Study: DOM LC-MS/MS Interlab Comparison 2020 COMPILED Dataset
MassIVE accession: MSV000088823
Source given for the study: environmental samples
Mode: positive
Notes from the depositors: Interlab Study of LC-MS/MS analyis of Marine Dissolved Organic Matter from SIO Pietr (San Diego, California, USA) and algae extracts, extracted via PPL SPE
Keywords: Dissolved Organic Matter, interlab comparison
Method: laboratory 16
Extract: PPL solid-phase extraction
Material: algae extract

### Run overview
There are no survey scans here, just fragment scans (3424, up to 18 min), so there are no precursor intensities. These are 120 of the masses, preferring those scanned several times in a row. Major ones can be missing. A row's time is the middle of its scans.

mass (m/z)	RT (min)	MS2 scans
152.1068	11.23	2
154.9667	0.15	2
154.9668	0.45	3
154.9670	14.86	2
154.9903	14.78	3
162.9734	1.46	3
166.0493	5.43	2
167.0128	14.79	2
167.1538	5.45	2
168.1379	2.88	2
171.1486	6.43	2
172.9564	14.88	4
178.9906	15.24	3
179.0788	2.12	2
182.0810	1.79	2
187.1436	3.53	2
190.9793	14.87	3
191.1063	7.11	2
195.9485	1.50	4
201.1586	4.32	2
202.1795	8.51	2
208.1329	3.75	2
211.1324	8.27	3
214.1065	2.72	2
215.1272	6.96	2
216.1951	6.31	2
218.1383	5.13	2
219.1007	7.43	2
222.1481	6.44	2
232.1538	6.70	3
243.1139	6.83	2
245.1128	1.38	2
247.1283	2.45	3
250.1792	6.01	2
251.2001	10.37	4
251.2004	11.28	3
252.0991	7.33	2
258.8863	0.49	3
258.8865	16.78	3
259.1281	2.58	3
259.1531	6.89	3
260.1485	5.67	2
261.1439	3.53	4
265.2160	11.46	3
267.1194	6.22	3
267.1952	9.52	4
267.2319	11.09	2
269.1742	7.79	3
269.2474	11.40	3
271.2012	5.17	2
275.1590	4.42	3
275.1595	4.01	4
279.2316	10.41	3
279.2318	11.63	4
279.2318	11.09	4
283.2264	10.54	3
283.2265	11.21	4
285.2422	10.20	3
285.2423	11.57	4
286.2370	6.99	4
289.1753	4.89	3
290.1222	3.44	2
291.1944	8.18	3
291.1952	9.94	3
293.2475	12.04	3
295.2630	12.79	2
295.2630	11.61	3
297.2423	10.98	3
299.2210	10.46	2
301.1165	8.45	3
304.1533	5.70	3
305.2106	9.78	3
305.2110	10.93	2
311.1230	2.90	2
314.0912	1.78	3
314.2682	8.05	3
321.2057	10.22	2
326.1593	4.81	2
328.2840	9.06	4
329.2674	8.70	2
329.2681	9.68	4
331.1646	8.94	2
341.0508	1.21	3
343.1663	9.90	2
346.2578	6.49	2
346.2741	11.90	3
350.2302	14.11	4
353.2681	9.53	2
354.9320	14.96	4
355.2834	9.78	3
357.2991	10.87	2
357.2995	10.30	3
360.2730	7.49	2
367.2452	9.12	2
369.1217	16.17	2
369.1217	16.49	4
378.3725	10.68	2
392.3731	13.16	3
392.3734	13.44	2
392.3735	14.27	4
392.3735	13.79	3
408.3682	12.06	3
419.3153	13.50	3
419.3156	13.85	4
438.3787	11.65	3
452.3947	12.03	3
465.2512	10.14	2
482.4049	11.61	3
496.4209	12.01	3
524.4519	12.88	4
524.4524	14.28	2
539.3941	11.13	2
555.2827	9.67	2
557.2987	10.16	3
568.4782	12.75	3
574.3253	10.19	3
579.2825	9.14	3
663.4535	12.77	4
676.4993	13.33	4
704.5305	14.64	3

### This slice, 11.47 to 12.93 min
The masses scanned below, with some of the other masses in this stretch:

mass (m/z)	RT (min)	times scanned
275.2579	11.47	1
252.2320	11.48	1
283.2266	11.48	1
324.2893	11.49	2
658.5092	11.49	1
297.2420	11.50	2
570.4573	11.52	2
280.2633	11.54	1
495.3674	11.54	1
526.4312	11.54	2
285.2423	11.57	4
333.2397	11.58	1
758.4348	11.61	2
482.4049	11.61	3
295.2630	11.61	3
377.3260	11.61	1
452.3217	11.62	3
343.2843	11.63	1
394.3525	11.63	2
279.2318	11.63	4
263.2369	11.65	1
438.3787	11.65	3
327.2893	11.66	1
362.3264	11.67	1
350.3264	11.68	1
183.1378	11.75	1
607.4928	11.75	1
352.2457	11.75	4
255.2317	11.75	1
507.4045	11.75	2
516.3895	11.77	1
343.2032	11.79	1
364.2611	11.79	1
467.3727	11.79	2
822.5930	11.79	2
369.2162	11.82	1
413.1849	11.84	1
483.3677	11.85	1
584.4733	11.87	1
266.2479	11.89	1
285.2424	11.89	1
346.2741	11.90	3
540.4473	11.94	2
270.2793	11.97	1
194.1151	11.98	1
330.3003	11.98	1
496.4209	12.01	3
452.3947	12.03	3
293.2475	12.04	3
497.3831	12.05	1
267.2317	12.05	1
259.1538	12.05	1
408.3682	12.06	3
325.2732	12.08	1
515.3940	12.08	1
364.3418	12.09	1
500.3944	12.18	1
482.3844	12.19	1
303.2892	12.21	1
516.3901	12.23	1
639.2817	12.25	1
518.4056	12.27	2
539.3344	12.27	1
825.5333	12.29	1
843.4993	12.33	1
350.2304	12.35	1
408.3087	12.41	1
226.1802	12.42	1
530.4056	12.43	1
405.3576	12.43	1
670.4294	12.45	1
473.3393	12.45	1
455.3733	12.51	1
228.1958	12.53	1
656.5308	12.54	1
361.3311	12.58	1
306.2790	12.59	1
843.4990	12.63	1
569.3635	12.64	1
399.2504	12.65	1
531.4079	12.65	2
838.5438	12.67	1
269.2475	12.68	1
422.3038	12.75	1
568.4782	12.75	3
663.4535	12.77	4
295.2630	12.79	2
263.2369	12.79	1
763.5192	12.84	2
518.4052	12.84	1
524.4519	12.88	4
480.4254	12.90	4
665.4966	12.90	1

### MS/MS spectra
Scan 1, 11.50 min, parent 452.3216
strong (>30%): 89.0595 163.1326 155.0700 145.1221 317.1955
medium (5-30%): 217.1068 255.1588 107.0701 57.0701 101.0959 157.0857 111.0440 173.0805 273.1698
Likely Bis[2-(2-butoxyethoxy)ethyl] hexandioate, CCCCOCCOCCOC(=O)CCCCC(=O)OCCOCCOCCCC (C22H42O8, [M+NH4]+).
Chance of each structure for C22H42O8 [M+NH4]+:
- Bis[2-(2-butoxyethoxy)ethyl] hexandioate, CCCCOCCOCCOC(=O)CCCCC(=O)OCCOCCOCCCC, p=0.71
- not listed, p=0.29
Assigned peaks:
- m/z 57.0701 C4H9+ (*CCCC)
- m/z 89.0595 C4H9O2+
- m/z 101.0959 C6H13O+ (*CCOCCCC)
- m/z 107.0701 C4H11O3+
- m/z 111.0440 C6H7O2+
- m/z 145.1221 C8H17O2+ (*CCOCCOCCCC)
- m/z 155.0700 C8H11O3+
- m/z 157.0857 C8H13O3+
- m/z 163.1326 C8H19O3+ (*OCCOCCOCCCC)
- m/z 173.0805 C8H13O4+
- m/z 217.1068 C10H17O5+

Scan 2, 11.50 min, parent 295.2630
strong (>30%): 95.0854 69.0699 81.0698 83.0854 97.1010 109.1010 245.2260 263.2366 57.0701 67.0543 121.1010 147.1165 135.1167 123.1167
A weak lead: FA 18:1;O methyl ester, C19H36O3, [M+H-H2O]+.
Assigned peaks:
- m/z 57.0701 C4H9+
- m/z 67.0543 C5H7+
- m/z 69.0699 C5H9+
- m/z 81.0698 C6H9+
- m/z 83.0854 C6H11+
- m/z 95.0854 C7H11+
- m/z 97.1010 C7H13+
- m/z 109.1010 C8H13+
- m/z 121.1010 C9H13+
- m/z 123.1167 C9H15+
- m/z 135.1167 C10H15+
- m/z 147.1165 C11H15+
- m/z 245.2260 C18H29+
- m/z 263.2366 C18H31O+ loss of CH4O

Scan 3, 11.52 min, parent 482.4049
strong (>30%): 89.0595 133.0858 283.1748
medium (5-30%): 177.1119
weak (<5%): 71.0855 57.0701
C25H56NO7+; most likely C25H52O7 as [M+NH4]+. No structure assigned. Class: Organooxygen compounds.
Chance of each structure for C25H52O7 [M+NH4]+:
- CCCCCCCCCCCCCOCCOCCOCCOCCOCCOCCO, p=0.27
- CCCCCCCCCCCC(C)OCCOCCOCCOCCOCCOCCO (in silico), p=0.08
- not listed, p=0.65
Assigned peaks:
- m/z 57.0701 C4H9+
- m/z 71.0855 C5H11+
- m/z 283.1748 C12H27O7+

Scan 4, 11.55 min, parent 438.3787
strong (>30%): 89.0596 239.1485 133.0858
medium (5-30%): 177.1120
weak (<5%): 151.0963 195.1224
C23H52NO6+; most likely C23H48O6 as [M+NH4]+. No structure assigned. Class: Organooxygen compounds.
Chance of each structure for C23H48O6 [M+NH4]+:
- 2-[2-[2-[2-(2-tridecoxyethoxy)ethoxy]ethoxy]ethoxy]ethanol, CCCCCCCCCCCCCOCCOCCOCCOCCOCCO, p=0.20
- CCCCCCCCCCCC(C)OCCOCCOCCOCCOCCO (in silico), p=0.11
- not listed, p=0.69
Assigned peaks:
- m/z 151.0963 C6H15O4+
- m/z 195.1224 C8H19O5+
- m/z 239.1485 C10H23O6+

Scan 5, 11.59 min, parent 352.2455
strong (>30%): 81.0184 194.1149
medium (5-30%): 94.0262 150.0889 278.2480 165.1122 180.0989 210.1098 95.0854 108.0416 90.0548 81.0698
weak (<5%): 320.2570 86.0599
C18H35NNaO4+; most likely C18H35NO4 as [M+Na]+. No structure assigned.
Chance of each structure for C18H35NO4 [M+Na]+:
- CCCCCCCCC1OOC(CCCCCCCC(N)=O)O1 (in silico), p=0.19
- not listed, p=0.81
Assigned peaks:
- m/z 81.0698 C6H9+
- m/z 86.0599 C4H8NO+
- m/z 90.0548 C3H8NO2+
- m/z 94.0262 C3H5NNaO+
- m/z 95.0854 C7H11+
- m/z 108.0416 C4H7NNaO+
- m/z 150.0889 C7H13NNaO+
- m/z 165.1122 C7H17O4+
- m/z 180.0989 C8H15NNaO2+
- m/z 194.1149 C9H17NNaO2+
- m/z 210.1098 C9H17NNaO3+
- m/z 278.2480 C18H32NO+

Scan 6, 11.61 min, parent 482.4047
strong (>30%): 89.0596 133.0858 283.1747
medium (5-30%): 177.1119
C25H56NO7+; most likely C25H52O7 as [M+NH4]+. No structure assigned. Class: Organooxygen compounds.
Chance of each structure for C25H52O7 [M+NH4]+:
- CCCCCCCCCCCCCOCCOCCOCCOCCOCCOCCO, p=0.27
- CCCCCCCCCCCC(C)OCCOCCOCCOCCOCCOCCO (in silico), p=0.08
- not listed, p=0.65
Assigned peaks:
- m/z 283.1747 C12H27O7+

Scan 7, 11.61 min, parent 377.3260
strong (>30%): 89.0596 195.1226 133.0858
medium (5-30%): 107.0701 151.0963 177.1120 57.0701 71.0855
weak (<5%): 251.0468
C21H45O5+; most likely C21H44O5 as [M+H]+. No structure assigned.
Chance of each structure for C21H44O5 [M+H]+:
- 2-[2-[2-(2-tridecoxyethoxy)ethoxy]ethoxy]ethanol, CCCCCCCCCCCCCOCCOCCOCCOCCO, p=0.44
- not listed, p=0.56
Assigned peaks:
- m/z 57.0701 C4H9+
- m/z 71.0855 C5H11+
- m/z 107.0701 C4H11O3+
- m/z 151.0963 C6H15O4+
- m/z 195.1226 C8H19O5+

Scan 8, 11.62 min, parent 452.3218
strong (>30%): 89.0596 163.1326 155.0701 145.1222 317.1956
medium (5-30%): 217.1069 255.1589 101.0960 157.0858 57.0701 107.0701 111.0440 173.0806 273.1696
Likely Bis[2-(2-butoxyethoxy)ethyl] hexandioate, CCCCOCCOCCOC(=O)CCCCC(=O)OCCOCCOCCCC (C22H42O8, [M+NH4]+).
Chance of each structure for C22H42O8 [M+NH4]+:
- Bis[2-(2-butoxyethoxy)ethyl] hexandioate, CCCCOCCOCCOC(=O)CCCCC(=O)OCCOCCOCCCC, p=0.71
- not listed, p=0.29
Assigned peaks:
- m/z 57.0701 C4H9+ (*CCCC)
- m/z 89.0596 C4H9O2+
- m/z 101.0960 C6H13O+ (*CCOCCCC)
- m/z 107.0701 C4H11O3+
- m/z 111.0440 C6H7O2+
- m/z 145.1222 C8H17O2+ (*CCOCCOCCCC)
- m/z 155.0701 C8H11O3+
- m/z 157.0858 C8H13O3+
- m/z 163.1326 C8H19O3+ (*OCCOCCOCCCC)
- m/z 173.0806 C8H13O4+
- m/z 217.1069 C10H17O5+

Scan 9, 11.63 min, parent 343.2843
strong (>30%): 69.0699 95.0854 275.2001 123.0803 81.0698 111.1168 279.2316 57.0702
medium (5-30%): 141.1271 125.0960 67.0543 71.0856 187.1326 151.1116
C20H39O4+; most likely C20H38O4 as [M+H]+. No structure assigned.
Assigned peaks:
- m/z 57.0702 C4H9+
- m/z 67.0543 C5H7+
- m/z 69.0699 C5H9+
- m/z 71.0856 C5H11+
- m/z 81.0698 C6H9+
- m/z 95.0854 C7H11+
- m/z 111.1168 C8H15+
- m/z 123.0803 C8H11O+
- m/z 125.0960 C8H13O+
- m/z 141.1271 C9H17O+
- m/z 151.1116 C10H15O+
- m/z 187.1326 C10H19O3+
- m/z 279.2316 C18H31O2+

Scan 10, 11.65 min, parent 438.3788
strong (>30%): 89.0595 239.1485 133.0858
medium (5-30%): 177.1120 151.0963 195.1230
C23H52NO6+; most likely C23H48O6 as [M+NH4]+. No structure assigned. Class: Organooxygen compounds.
Chance of each structure for C23H48O6 [M+NH4]+:
- 2-[2-[2-[2-(2-tridecoxyethoxy)ethoxy]ethoxy]ethoxy]ethanol, CCCCCCCCCCCCCOCCOCCOCCOCCOCCO, p=0.20
- CCCCCCCCCCCC(C)OCCOCCOCCOCCOCCO (in silico), p=0.11
- not listed, p=0.69
Assigned peaks:
- m/z 151.0963 C6H15O4+
- m/z 195.1230 C8H19O5+
- m/z 239.1485 C10H23O6+

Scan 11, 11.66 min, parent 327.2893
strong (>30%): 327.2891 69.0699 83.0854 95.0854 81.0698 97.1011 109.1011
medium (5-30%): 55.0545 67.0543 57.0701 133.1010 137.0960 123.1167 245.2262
C20H39O3+; most likely C20H38O3 as [M+H]+. No structure assigned. Class: Fatty Acyls.
Chance of each structure for C20H38O3 [M+H]+:
- ethyl 8-(3-octyloxiran-2-yl)octanoate, CCCCCCCCC1OC1CCCCCCCC(=O)OCC, p=0.14
- not listed, p=0.86
Assigned peaks:
- m/z 55.0545 C4H7+
- m/z 57.0701 C4H9+
- m/z 67.0543 C5H7+
- m/z 69.0699 C5H9+
- m/z 81.0698 C6H9+
- m/z 83.0854 C6H11+
- m/z 95.0854 C7H11+
- m/z 97.1011 C7H13+
- m/z 109.1011 C8H13+
- m/z 123.1167 C9H15+
- m/z 133.1010 C10H13+
- m/z 137.0960 C9H13O+
- m/z 245.2262 C18H29+
- m/z 327.2891 precursor

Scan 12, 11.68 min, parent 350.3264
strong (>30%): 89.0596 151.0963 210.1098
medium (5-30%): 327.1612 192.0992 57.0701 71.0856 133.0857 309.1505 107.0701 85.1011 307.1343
Tentatively 2-[2-(2-tridecoxyethoxy)ethoxy]ethanol, CCCCCCCCCCCCCOCCOCCOCCO or a related isomer (C19H40O4, [M+NH4]+). Class: Organooxygen compounds.
Assigned peaks:
- m/z 57.0701 C4H9+
- m/z 71.0856 C5H11+
- m/z 85.1011 C6H13+
- m/z 107.0701 C4H11O3+
- m/z 151.0963 C6H15O4+

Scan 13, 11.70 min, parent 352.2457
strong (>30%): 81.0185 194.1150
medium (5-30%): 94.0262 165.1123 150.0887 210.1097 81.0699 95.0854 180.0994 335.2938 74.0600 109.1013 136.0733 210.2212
C18H35NNaO4+; most likely C18H35NO4 as [M+Na]+. No structure assigned.
Chance of each structure for C18H35NO4 [M+Na]+:
- CCCCCCCCC1OOC(CCCCCCCC(N)=O)O1 (in silico), p=0.19
- not listed, p=0.81
Assigned peaks:
- m/z 74.0600 C3H8NO+
- m/z 81.0699 C6H9+
- m/z 94.0262 C3H5NNaO+
- m/z 95.0854 C7H11+
- m/z 109.1013 C8H13+
- m/z 136.0733 C6H11NNaO+
- m/z 150.0887 C7H13NNaO+
- m/z 165.1123 C7H17O4+
- m/z 180.0994 C8H15NNaO2+
- m/z 194.1150 C9H17NNaO2+
- m/z 210.1097 C9H17NNaO3+
- m/z 210.2212 C14H28N+

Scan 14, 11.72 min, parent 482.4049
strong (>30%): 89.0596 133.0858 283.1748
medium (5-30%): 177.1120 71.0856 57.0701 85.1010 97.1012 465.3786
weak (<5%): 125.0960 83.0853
C25H56NO7+; most likely C25H52O7 as [M+NH4]+. No structure assigned. Class: Organooxygen compounds.
Chance of each structure for C25H52O7 [M+NH4]+:
- CCCCCCCCCCCCCOCCOCCOCCOCCOCCOCCO, p=0.27
- CCCCCCCCCCCC(C)OCCOCCOCCOCCOCCOCCO (in silico), p=0.08
- not listed, p=0.65
Assigned peaks:
- m/z 57.0701 C4H9+
- m/z 71.0856 C5H11+
- m/z 83.0853 C6H11+
- m/z 85.1010 C6H13+
- m/z 97.1012 C7H13+
- m/z 125.0960 C8H13O+
- m/z 283.1748 C12H27O7+
- m/z 465.3786 C25H53O7+ loss of NH3

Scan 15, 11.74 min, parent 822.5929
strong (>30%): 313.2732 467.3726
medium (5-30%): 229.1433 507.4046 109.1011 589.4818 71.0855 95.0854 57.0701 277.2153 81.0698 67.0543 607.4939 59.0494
C43H84NO13+; most likely C43H80O13 as [M+NH4]+. No structure assigned.
Assigned peaks:
- m/z 57.0701 C4H9+
- m/z 59.0494 C3H7O+
- m/z 67.0543 C5H7+
- m/z 71.0855 C5H11+
- m/z 81.0698 C6H9+
- m/z 95.0854 C7H11+
- m/z 109.1011 C8H13+
- m/z 229.1433 C12H21O4+
- m/z 277.2153 C18H29O2+
- m/z 313.2732 C19H37O3+
- m/z 467.3726 C28H51O5+

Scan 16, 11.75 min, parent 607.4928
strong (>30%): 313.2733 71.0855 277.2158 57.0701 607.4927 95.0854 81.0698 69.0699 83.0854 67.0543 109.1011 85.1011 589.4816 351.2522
Tentative composition C37H67O6+.
Assigned peaks:
- m/z 57.0701 C4H9+
- m/z 67.0543 C5H7+
- m/z 69.0699 C5H9+
- m/z 71.0855 C5H11+
- m/z 81.0698 C6H9+
- m/z 83.0854 C6H11+
- m/z 85.1011 C6H13+
- m/z 95.0854 C7H11+
- m/z 109.1011 C8H13+
- m/z 277.2158 C18H29O2+
- m/z 313.2733 C19H37O3+
- m/z 351.2522 C21H35O4+
- m/z 589.4816 C37H65O5+ loss of H2O
- m/z 607.4927 precursor

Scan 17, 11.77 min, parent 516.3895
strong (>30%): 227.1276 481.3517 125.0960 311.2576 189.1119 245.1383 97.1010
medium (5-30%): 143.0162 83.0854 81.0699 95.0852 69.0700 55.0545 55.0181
Tentative composition C28H54NO7+.
Assigned peaks:
- m/z 55.0181 C3H3O+
- m/z 55.0545 C4H7+
- m/z 69.0700 C5H9+
- m/z 81.0699 C6H9+
- m/z 83.0854 C6H11+
- m/z 95.0852 C7H11+
- m/z 97.1010 C7H13+
- m/z 125.0960 C8H13O+
- m/z 189.1119 C9H17O4+
- m/z 227.1276 C12H19O4+
- m/z 245.1383 C12H21O5+
- m/z 311.2576 C19H35O3+
- m/z 481.3517 C28H49O6+ loss of H2O + NH3

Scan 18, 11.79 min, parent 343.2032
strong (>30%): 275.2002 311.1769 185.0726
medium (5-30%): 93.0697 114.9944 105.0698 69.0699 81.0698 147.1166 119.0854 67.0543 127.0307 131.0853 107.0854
Losses from the precursor: CH4O to 311.1769. Small ions: 147.1166 C11H15+, 131.0853 C10H11+, 119.0854 C9H11+, 107.0854 C8H11+, 105.0698 C8H9+, 93.0697 C7H9+, 81.0698 C6H9+, 69.0699 C5H9+, 67.0543 C5H7+. Ranked ion formulas (unconfirmed): C18H32O4P+, score 0.10. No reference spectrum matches.

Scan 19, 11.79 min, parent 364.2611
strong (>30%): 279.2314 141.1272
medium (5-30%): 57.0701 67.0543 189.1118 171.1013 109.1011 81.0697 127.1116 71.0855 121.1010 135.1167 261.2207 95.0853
Small ions: 141.1272 C9H17O+, 135.1167 C10H15+, 127.1116 C8H15O+, 121.1010 C9H13+, 109.1011 C8H13+, 95.0853 C7H11+, 81.0697 C6H9+, 71.0855 C5H11+, 67.0543 C5H7+, 57.0701 C4H9+. Ranked ion formulas (unconfirmed): C20H34N3O3+, score 0.38. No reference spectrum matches.

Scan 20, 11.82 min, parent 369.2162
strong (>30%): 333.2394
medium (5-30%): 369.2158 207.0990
C19H35ClNaO3+; most likely C19H35ClO3 as [M+Na]+. No structure assigned.
Assigned peaks:
- m/z 207.0990 C10H16NaO3+
- m/z 333.2394 C19H34NaO3+ loss of HCl
- m/z 369.2158 precursor

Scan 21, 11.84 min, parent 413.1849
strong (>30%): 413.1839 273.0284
Tentatively Isodecyl diphenyl phosphate, CC(C)CCCCCCCOP(=O)(Oc1ccccc1)Oc1ccccc1 (C22H31O4P, [M+Na]+). This ion alone may not settle the call.
Assigned peaks:
- m/z 273.0284 C12H11NaO4P+
- m/z 413.1839 precursor

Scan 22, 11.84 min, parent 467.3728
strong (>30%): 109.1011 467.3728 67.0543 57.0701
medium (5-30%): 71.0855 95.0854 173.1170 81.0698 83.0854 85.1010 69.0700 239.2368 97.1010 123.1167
Tentative composition C28H51O5+.
Assigned peaks:
- m/z 57.0701 C4H9+
- m/z 67.0543 C5H7+
- m/z 69.0700 C5H9+
- m/z 71.0855 C5H11+
- m/z 81.0698 C6H9+
- m/z 83.0854 C6H11+
- m/z 85.1010 C6H13+
- m/z 95.0854 C7H11+
- m/z 97.1010 C7H13+
- m/z 109.1011 C8H13+
- m/z 123.1167 C9H15+
- m/z 173.1170 C9H17O3+
- m/z 239.2368 C16H31O+
- m/z 467.3728 precursor

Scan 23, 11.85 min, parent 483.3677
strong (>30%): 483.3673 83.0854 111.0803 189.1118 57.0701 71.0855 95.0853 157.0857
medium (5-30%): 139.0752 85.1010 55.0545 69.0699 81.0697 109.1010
Tentative composition C28H51O6+.
Assigned peaks:
- m/z 55.0545 C4H7+
- m/z 57.0701 C4H9+
- m/z 69.0699 C5H9+
- m/z 71.0855 C5H11+
- m/z 81.0697 C6H9+
- m/z 83.0854 C6H11+
- m/z 85.1010 C6H13+
- m/z 95.0853 C7H11+
- m/z 109.1010 C8H13+
- m/z 111.0803 C7H11O+
- m/z 139.0752 C8H11O2+
- m/z 157.0857 C8H13O3+
- m/z 189.1118 C9H17O4+
- m/z 483.3673 precursor

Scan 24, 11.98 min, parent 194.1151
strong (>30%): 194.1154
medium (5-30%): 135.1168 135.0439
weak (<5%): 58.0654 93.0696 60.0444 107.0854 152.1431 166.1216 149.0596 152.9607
Tentative composition C9H17NNaO2+. This ion alone may not settle the call.

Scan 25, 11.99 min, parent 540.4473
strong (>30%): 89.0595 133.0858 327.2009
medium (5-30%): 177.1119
Tentatively CCCCCCCCCCCCCCOCCOCCOCCOCCOCCOCCOCCO or a related isomer (C28H58O8, [M+NH4]+).
Assigned peaks:
- m/z 327.2009 C14H31O8+

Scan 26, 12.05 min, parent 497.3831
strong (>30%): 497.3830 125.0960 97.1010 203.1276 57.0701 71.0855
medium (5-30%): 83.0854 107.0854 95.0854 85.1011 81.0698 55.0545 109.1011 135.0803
Tentative composition C29H53O6+.
Assigned peaks:
- m/z 55.0545 C4H7+
- m/z 57.0701 C4H9+
- m/z 71.0855 C5H11+
- m/z 81.0698 C6H9+
- m/z 83.0854 C6H11+
- m/z 85.1011 C6H13+
- m/z 95.0854 C7H11+
- m/z 97.1010 C7H13+
- m/z 107.0854 C8H11+
- m/z 109.1011 C8H13+
- m/z 125.0960 C8H13O+
- m/z 135.0803 C9H11O+
- m/z 203.1276 C10H19O4+
- m/z 497.3830 precursor

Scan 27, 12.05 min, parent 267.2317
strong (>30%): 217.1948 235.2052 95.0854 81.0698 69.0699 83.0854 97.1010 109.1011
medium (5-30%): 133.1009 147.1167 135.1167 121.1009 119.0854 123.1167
Composition C17H31O2+; not identified further.
Assigned peaks:
- m/z 69.0699 C5H9+
- m/z 81.0698 C6H9+
- m/z 83.0854 C6H11+
- m/z 95.0854 C7H11+
- m/z 97.1010 C7H13+
- m/z 109.1011 C8H13+
- m/z 119.0854 C9H11+
- m/z 121.1009 C9H13+
- m/z 123.1167 C9H15+
- m/z 133.1009 C10H13+
- m/z 135.1167 C10H15+
- m/z 217.1948 C16H25+
- m/z 235.2052 C16H27O+ loss of CH4O

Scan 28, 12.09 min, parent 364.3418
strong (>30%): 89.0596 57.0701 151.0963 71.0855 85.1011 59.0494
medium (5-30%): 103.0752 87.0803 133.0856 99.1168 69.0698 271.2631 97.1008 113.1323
Tentatively 2-[2-(2-tetradecoxyethoxy)ethoxy]ethanol, CCCCCCCCCCCCCCOCCOCCOCCO or a related isomer (C20H42O4, [M+NH4]+). Class: Organooxygen compounds.
Assigned peaks:
- m/z 57.0701 C4H9+
- m/z 59.0494 C3H7O+
- m/z 69.0698 C5H9+
- m/z 71.0855 C5H11+
- m/z 85.1011 C6H13+
- m/z 87.0803 C5H11O+
- m/z 97.1008 C7H13+
- m/z 99.1168 C7H15+
- m/z 103.0752 C5H11O2+
- m/z 113.1323 C8H17+
- m/z 151.0963 C6H15O4+
- m/z 271.2631 C17H35O2+

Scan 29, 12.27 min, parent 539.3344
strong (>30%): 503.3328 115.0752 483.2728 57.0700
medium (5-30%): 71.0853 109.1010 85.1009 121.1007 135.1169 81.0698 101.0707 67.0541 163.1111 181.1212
Tentative composition C28H52KO7+. Class: Glycerolipids. This ion alone may not settle the call.
Assigned peaks:
- m/z 57.0700 C4H9+
- m/z 67.0541 C5H7+
- m/z 71.0853 C5H11+
- m/z 81.0698 C6H9+
- m/z 85.1009 C6H13+
- m/z 109.1010 C8H13+
- m/z 115.0752 C6H11O2+
- m/z 121.1007 C9H13+
- m/z 135.1169 C10H15+
- m/z 163.1111 C11H15O+
- m/z 181.1212 C11H17O2+
- m/z 483.2728 C24H44KO7+ loss of C4H8

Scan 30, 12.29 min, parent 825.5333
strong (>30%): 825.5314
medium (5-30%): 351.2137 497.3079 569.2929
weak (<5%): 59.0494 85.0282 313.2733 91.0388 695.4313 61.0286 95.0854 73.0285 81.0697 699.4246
Small ions: 95.0854 C7H11+, 91.0388 C3H7O3+, 85.0282 C4H5O2+, 81.0697 C6H9+, 73.0285 C3H5O2+, 61.0286 C2H5O2+, 59.0494 C3H7O+. No confident formula. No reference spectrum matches.

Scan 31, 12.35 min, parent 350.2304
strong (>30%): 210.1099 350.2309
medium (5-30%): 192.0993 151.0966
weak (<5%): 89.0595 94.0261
C18H33NNaO4+; most likely C18H33NO4 as [M+Na]+. No structure assigned.
Assigned peaks:
- m/z 94.0261 C3H5NNaO+
- m/z 151.0966 C6H15O4+
- m/z 192.0993 C9H15NNaO2+
- m/z 210.1099 C9H17NNaO3+
- m/z 350.2309 precursor

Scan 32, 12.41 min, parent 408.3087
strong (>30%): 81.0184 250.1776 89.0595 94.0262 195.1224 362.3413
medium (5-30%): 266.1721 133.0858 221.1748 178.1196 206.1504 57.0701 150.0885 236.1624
Small ions: 133.0858 C6H13O3+, 89.0595 C4H9O2+, 57.0701 C4H9+. Possible markers: 133.0858 (polyethylene glycol unit), 89.0595 (polyethylene glycol unit). No confident formula. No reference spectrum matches.

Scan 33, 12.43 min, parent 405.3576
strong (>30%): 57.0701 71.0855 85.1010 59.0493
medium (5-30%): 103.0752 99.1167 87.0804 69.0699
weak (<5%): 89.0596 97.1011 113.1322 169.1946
C23H49O5+; most likely C23H48O5 as [M+H]+. No structure assigned.
Assigned peaks:
- m/z 57.0701 C4H9+
- m/z 59.0493 C3H7O+
- m/z 69.0699 C5H9+
- m/z 71.0855 C5H11+
- m/z 85.1010 C6H13+
- m/z 87.0804 C5H11O+
- m/z 97.1011 C7H13+
- m/z 99.1167 C7H15+
- m/z 103.0752 C5H11O2+
- m/z 113.1322 C8H17+
- m/z 169.1946 C12H25+

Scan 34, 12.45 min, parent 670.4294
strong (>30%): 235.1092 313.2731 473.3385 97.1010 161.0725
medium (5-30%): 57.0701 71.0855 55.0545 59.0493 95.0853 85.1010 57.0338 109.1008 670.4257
Small ions: 109.1008 C8H13+, 97.1010 C7H13+, 95.0853 C7H11+, 85.1010 C6H13+, 71.0855 C5H11+, 59.0493 C3H7O+, 57.0701 C4H9+, 57.0338 C3H5O+, 55.0545 C4H7+. Ranked ion formulas (unconfirmed): C32H65NO11P+, score 0.26. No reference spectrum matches.

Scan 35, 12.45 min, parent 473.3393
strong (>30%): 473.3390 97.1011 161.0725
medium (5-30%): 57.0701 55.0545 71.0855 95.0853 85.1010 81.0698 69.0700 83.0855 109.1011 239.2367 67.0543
Small ions: 109.1011 C8H13+, 97.1011 C7H13+, 95.0853 C7H11+, 85.1010 C6H13+, 83.0855 C6H11+, 81.0698 C6H9+, 71.0855 C5H11+, 69.0700 C5H9+, 67.0543 C5H7+, 57.0701 C4H9+, 55.0545 C4H7+. No confident formula. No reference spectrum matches.

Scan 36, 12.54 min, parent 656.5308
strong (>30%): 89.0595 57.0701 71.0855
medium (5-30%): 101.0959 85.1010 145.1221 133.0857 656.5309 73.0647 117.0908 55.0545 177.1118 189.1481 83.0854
Tentatively CCCCCCCCCCCCCCCCOCCOCCOCCOCCOCCOCCOCCOCCOCCO or a related isomer (C34H70O10, [M+NH4]+).
Assigned peaks:
- m/z 55.0545 C4H7+
- m/z 57.0701 C4H9+
- m/z 71.0855 C5H11+
- m/z 73.0647 C4H9O+
- m/z 83.0854 C6H11+
- m/z 85.1010 C6H13+
- m/z 101.0959 C6H13O+
- m/z 117.0908 C6H13O2+
- m/z 145.1221 C8H17O2+
- m/z 189.1481 C10H21O3+
- m/z 656.5309 precursor

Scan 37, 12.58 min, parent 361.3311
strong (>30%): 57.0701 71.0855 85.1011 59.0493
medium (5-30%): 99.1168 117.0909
Tentatively 1-[1-(1-dodecoxypropan-2-yloxy)propan-2-yloxy]propan-2-ol, CCCCCCCCCCCCOCC(C)OCC(C)OCC(C)O or a related isomer (C21H44O4, [M+H]+). Class: Organooxygen compounds.
Assigned peaks:
- m/z 57.0701 C4H9+
- m/z 59.0493 C3H7O+
- m/z 71.0855 C5H11+
- m/z 85.1011 C6H13+
- m/z 99.1168 C7H15+
- m/z 117.0909 C6H13O2+

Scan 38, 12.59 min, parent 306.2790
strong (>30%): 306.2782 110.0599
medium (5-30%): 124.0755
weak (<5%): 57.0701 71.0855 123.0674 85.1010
Tentatively 4-(tetradecylamino)phenol, CCCCCCCCCCCCCCNc1ccc(O)cc1 or a related isomer (C20H35NO, [M+H]+). Class: Organonitrogen compounds.
Assigned peaks:
- m/z 57.0701 C4H9+
- m/z 71.0855 C5H11+
- m/z 85.1010 C6H13+
- m/z 110.0599 C6H8NO+
- m/z 124.0755 C7H10NO+
- m/z 306.2782 precursor

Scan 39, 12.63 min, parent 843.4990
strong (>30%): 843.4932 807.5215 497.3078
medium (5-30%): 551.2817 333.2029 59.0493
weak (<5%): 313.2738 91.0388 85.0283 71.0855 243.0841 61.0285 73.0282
Losses from the precursor: HCl to 807.5215. Small ions: 91.0388 C3H7O3+, 85.0283 C4H5O2+, 59.0493 C3H7O+. No confident formula. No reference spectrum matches.

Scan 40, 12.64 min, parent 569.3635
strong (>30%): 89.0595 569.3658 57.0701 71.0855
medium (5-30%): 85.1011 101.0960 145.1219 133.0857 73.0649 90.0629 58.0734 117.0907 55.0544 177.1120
[M+K]+ of C30H58O5S; probably CCCCCCCCCCCCOC(=O)CCSCCC(=O)OCCCCCCC(O)CCCCC or a near isomer. Class: Carboxylic acids and derivatives. This ion alone may not settle the call.
Assigned peaks:
- m/z 55.0544 C4H7+
- m/z 57.0701 C4H9+
- m/z 71.0855 C5H11+
- m/z 73.0649 C4H9O+
- m/z 85.1011 C6H13+
- m/z 101.0960 C6H13O+
- m/z 117.0907 C6H13O2+
- m/z 145.1219 C8H17O2+
- m/z 569.3658 precursor

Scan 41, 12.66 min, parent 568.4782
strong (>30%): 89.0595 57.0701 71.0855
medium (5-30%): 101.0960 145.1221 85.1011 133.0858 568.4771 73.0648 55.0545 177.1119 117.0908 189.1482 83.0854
Tentatively CCCCCCCCCCCCOCCOCCOCCOCCOCCOCCOCCOCCCC or a related isomer (C30H62O8, [M+NH4]+). Class: Organooxygen compounds.
Assigned peaks:
- m/z 55.0545 C4H7+
- m/z 57.0701 C4H9+
- m/z 71.0855 C5H11+
- m/z 73.0648 C4H9O+
- m/z 83.0854 C6H11+
- m/z 85.1011 C6H13+
- m/z 101.0960 C6H13O+
- m/z 117.0908 C6H13O2+
- m/z 145.1221 C8H17O2+
- m/z 189.1482 C10H21O3+
- m/z 568.4771 precursor

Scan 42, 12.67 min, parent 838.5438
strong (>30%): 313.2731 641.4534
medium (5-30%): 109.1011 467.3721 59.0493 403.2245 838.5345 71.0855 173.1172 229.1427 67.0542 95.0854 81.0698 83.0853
Small ions: 173.1172 C9H17O3+, 109.1011 C8H13+, 95.0854 C7H11+, 83.0853 C6H11+, 81.0698 C6H9+, 71.0855 C5H11+, 67.0542 C5H7+, 59.0493 C3H7O+. No confident formula. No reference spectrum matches.

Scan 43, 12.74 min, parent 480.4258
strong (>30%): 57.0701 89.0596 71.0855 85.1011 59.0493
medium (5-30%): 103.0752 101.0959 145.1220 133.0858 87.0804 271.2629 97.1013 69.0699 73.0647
Tentatively CCCCCCCCCCCCOCCOCCOCCOCCOCCOCCCC or a related isomer (C26H54O6, [M+NH4]+). Class: Organooxygen compounds.
Assigned peaks:
- m/z 57.0701 C4H9+
- m/z 59.0493 C3H7O+
- m/z 69.0699 C5H9+
- m/z 71.0855 C5H11+
- m/z 73.0647 C4H9O+
- m/z 85.1011 C6H13+
- m/z 87.0804 C5H11O+
- m/z 97.1013 C7H13+
- m/z 101.0959 C6H13O+
- m/z 103.0752 C5H11O2+
- m/z 145.1220 C8H17O2+

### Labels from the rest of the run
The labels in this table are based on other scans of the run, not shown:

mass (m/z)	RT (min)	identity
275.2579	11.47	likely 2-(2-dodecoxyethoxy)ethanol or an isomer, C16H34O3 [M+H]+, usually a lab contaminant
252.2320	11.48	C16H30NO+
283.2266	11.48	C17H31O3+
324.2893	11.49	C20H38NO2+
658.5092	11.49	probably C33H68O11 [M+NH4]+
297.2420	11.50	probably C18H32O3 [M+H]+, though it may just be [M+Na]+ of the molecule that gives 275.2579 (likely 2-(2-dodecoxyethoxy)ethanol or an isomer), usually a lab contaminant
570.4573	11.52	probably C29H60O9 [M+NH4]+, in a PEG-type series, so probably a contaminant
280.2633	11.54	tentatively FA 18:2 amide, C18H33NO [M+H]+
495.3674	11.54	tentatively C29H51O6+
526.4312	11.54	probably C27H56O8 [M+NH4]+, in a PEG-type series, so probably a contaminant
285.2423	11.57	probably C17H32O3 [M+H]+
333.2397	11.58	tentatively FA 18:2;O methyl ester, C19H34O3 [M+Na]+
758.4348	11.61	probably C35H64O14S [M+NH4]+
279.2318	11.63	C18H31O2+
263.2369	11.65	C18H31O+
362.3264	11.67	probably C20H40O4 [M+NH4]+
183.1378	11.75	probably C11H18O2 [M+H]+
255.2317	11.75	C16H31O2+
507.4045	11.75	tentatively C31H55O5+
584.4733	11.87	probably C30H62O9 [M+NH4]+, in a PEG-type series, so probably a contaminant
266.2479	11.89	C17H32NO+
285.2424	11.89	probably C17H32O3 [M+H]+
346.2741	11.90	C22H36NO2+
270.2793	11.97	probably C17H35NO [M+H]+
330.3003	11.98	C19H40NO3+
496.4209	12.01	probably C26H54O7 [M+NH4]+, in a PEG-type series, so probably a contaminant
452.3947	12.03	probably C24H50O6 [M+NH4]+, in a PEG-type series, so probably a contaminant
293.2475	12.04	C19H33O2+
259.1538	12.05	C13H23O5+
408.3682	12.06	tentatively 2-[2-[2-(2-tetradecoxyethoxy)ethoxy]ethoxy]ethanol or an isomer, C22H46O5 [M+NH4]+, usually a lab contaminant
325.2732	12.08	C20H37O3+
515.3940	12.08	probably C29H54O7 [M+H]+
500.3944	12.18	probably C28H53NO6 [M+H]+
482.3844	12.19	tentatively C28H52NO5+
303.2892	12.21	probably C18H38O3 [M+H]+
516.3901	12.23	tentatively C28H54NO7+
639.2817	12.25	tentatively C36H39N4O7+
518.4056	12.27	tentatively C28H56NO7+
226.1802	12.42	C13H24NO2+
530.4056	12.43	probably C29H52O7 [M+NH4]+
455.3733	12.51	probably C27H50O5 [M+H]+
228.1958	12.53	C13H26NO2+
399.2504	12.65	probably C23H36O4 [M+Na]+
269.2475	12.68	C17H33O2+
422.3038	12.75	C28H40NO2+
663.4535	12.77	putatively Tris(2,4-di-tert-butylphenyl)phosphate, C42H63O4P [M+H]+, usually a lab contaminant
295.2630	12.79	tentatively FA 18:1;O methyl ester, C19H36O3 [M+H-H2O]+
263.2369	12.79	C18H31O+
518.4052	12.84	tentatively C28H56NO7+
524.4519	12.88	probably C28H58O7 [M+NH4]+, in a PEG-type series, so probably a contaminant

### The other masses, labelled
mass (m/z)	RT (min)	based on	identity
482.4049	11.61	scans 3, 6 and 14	probably C25H52O7 [M+NH4]+, in a PEG-type series, so probably a contaminant
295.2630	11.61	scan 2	tentatively FA 18:1;O methyl ester, C19H36O3 [M+H-H2O]+
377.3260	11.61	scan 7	probably C21H44O5 [M+H]+
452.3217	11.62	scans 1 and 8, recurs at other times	likely Bis[2-(2-butoxyethoxy)ethyl] hexandioate, C22H42O8 [M+NH4]+, usually a lab contaminant (perhaps background, or a peak's tail)
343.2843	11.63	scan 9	probably C20H38O4 [M+H]+
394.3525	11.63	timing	probably [M+NH4]+ of the molecule that gives 377.3260 (C21H44O5)
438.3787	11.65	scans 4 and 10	probably C23H48O6 [M+NH4]+, in a PEG-type series, so probably a contaminant
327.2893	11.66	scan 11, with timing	probably [M+H-H2O]+ of the molecule that gives 362.3264 (C20H40O4)
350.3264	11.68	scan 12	tentatively 2-[2-(2-tridecoxyethoxy)ethoxy]ethanol or an isomer, C19H40O4 [M+NH4]+, usually a lab contaminant
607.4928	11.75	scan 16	tentatively C37H67O6+
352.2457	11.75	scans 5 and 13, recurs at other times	probably C18H35NO4 [M+Na]+ (perhaps background, or a peak's tail)
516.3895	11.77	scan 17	tentatively C28H54NO7+
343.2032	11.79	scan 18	unknown
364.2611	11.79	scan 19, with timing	probably [M+NH4]+ of the molecule that gives 369.2162 (C19H35ClO3)
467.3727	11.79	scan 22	tentatively C28H51O5+
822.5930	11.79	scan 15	probably C43H80O13 [M+NH4]+
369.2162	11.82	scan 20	probably C19H35ClO3 [M+Na]+
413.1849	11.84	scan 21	tentatively Isodecyl diphenyl phosphate, C22H31O4P [M+Na]+, usually a lab contaminant
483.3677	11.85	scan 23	tentatively C28H51O6+
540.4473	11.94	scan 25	tentatively CCCCCCCCCCCCCCOCCOCCOCCOCCOCCOCCOCCO or an isomer, C28H58O8 [M+NH4]+, usually a lab contaminant
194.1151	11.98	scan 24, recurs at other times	tentatively C9H17NNaO2+ (perhaps background, or a peak's tail)
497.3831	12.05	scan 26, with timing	probably [M+H-H2O]+ of the molecule that gives 515.3940 (C29H54O7)
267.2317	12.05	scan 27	C17H31O2+
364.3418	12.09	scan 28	tentatively 2-[2-(2-tetradecoxyethoxy)ethoxy]ethanol or an isomer, C20H42O4 [M+NH4]+, usually a lab contaminant
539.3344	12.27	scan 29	tentatively C28H52KO7+
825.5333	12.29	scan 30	unknown
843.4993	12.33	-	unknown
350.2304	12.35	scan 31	probably C18H33NO4 [M+Na]+
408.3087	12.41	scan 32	unknown
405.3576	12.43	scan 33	probably C23H48O5 [M+H]+
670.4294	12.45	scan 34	unknown
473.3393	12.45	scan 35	unknown
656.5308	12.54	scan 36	tentatively CCCCCCCCCCCCCCCCOCCOCCOCCOCCOCCOCCOCCOCCOCCO or an isomer, C34H70O10 [M+NH4]+, usually a lab contaminant
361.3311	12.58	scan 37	tentatively 1-[1-(1-dodecoxypropan-2-yloxy)propan-2-yloxy]propan-2-ol or an isomer, C21H44O4 [M+H]+, usually a lab contaminant
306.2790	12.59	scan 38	tentatively 4-(tetradecylamino)phenol or an isomer, C20H35NO [M+H]+
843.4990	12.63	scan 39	unknown
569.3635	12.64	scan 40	likely CCCCCCCCCCCCOC(=O)CCSCCC(=O)OCCCCCCC(O)CCCCC or an isomer, C30H58O5S [M+K]+, usually a lab contaminant
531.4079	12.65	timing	probably [M+H]+ of the molecule that gives 569.3635 (likely CCCCCCCCCCCCOC(=O)CCSCCC(=O)OCCCCCCC(O)CCCCC or an isomer), usually a lab contaminant
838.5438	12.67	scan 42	unknown
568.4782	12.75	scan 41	tentatively CCCCCCCCCCCCOCCOCCOCCOCCOCCOCCOCCOCCCC or an isomer, C30H62O8 [M+NH4]+, usually a lab contaminant
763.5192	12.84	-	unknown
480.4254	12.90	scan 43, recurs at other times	tentatively CCCCCCCCCCCCOCCOCCOCCOCCOCCOCCCC or an isomer, C26H54O6 [M+NH4]+, usually a lab contaminant (perhaps background, or a peak's tail)
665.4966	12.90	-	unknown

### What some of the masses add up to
- At 11.61 min, 2 masses probably come from one molecule, C21H44O5: 377.3260 [M+H]+ and 394.3525 [M+NH4]+.
- At 11.67 min, 2 masses probably come from one molecule, C20H40O4: 362.3264 [M+NH4]+ and 327.2893 [M+H-H2O]+.
- At 11.82 min, 2 masses probably come from one molecule, C19H35ClO3: 369.2162 [M+Na]+ and 364.2611 [M+NH4]+.
- At 12.08 min, 2 masses probably come from one molecule, C29H54O7: 515.3940 [M+H]+ and 497.3831 [M+H-H2O]+.
- At 12.64 min, 2 masses probably come from one molecule, likely CCCCCCCCCCCCOC(=O)CCSCCC(=O)OCCCCCCC(O)CCCCC or an isomer (C30H58O5S), usually a lab contaminant: 569.3635 [M+K]+ and 531.4079 [M+H]+.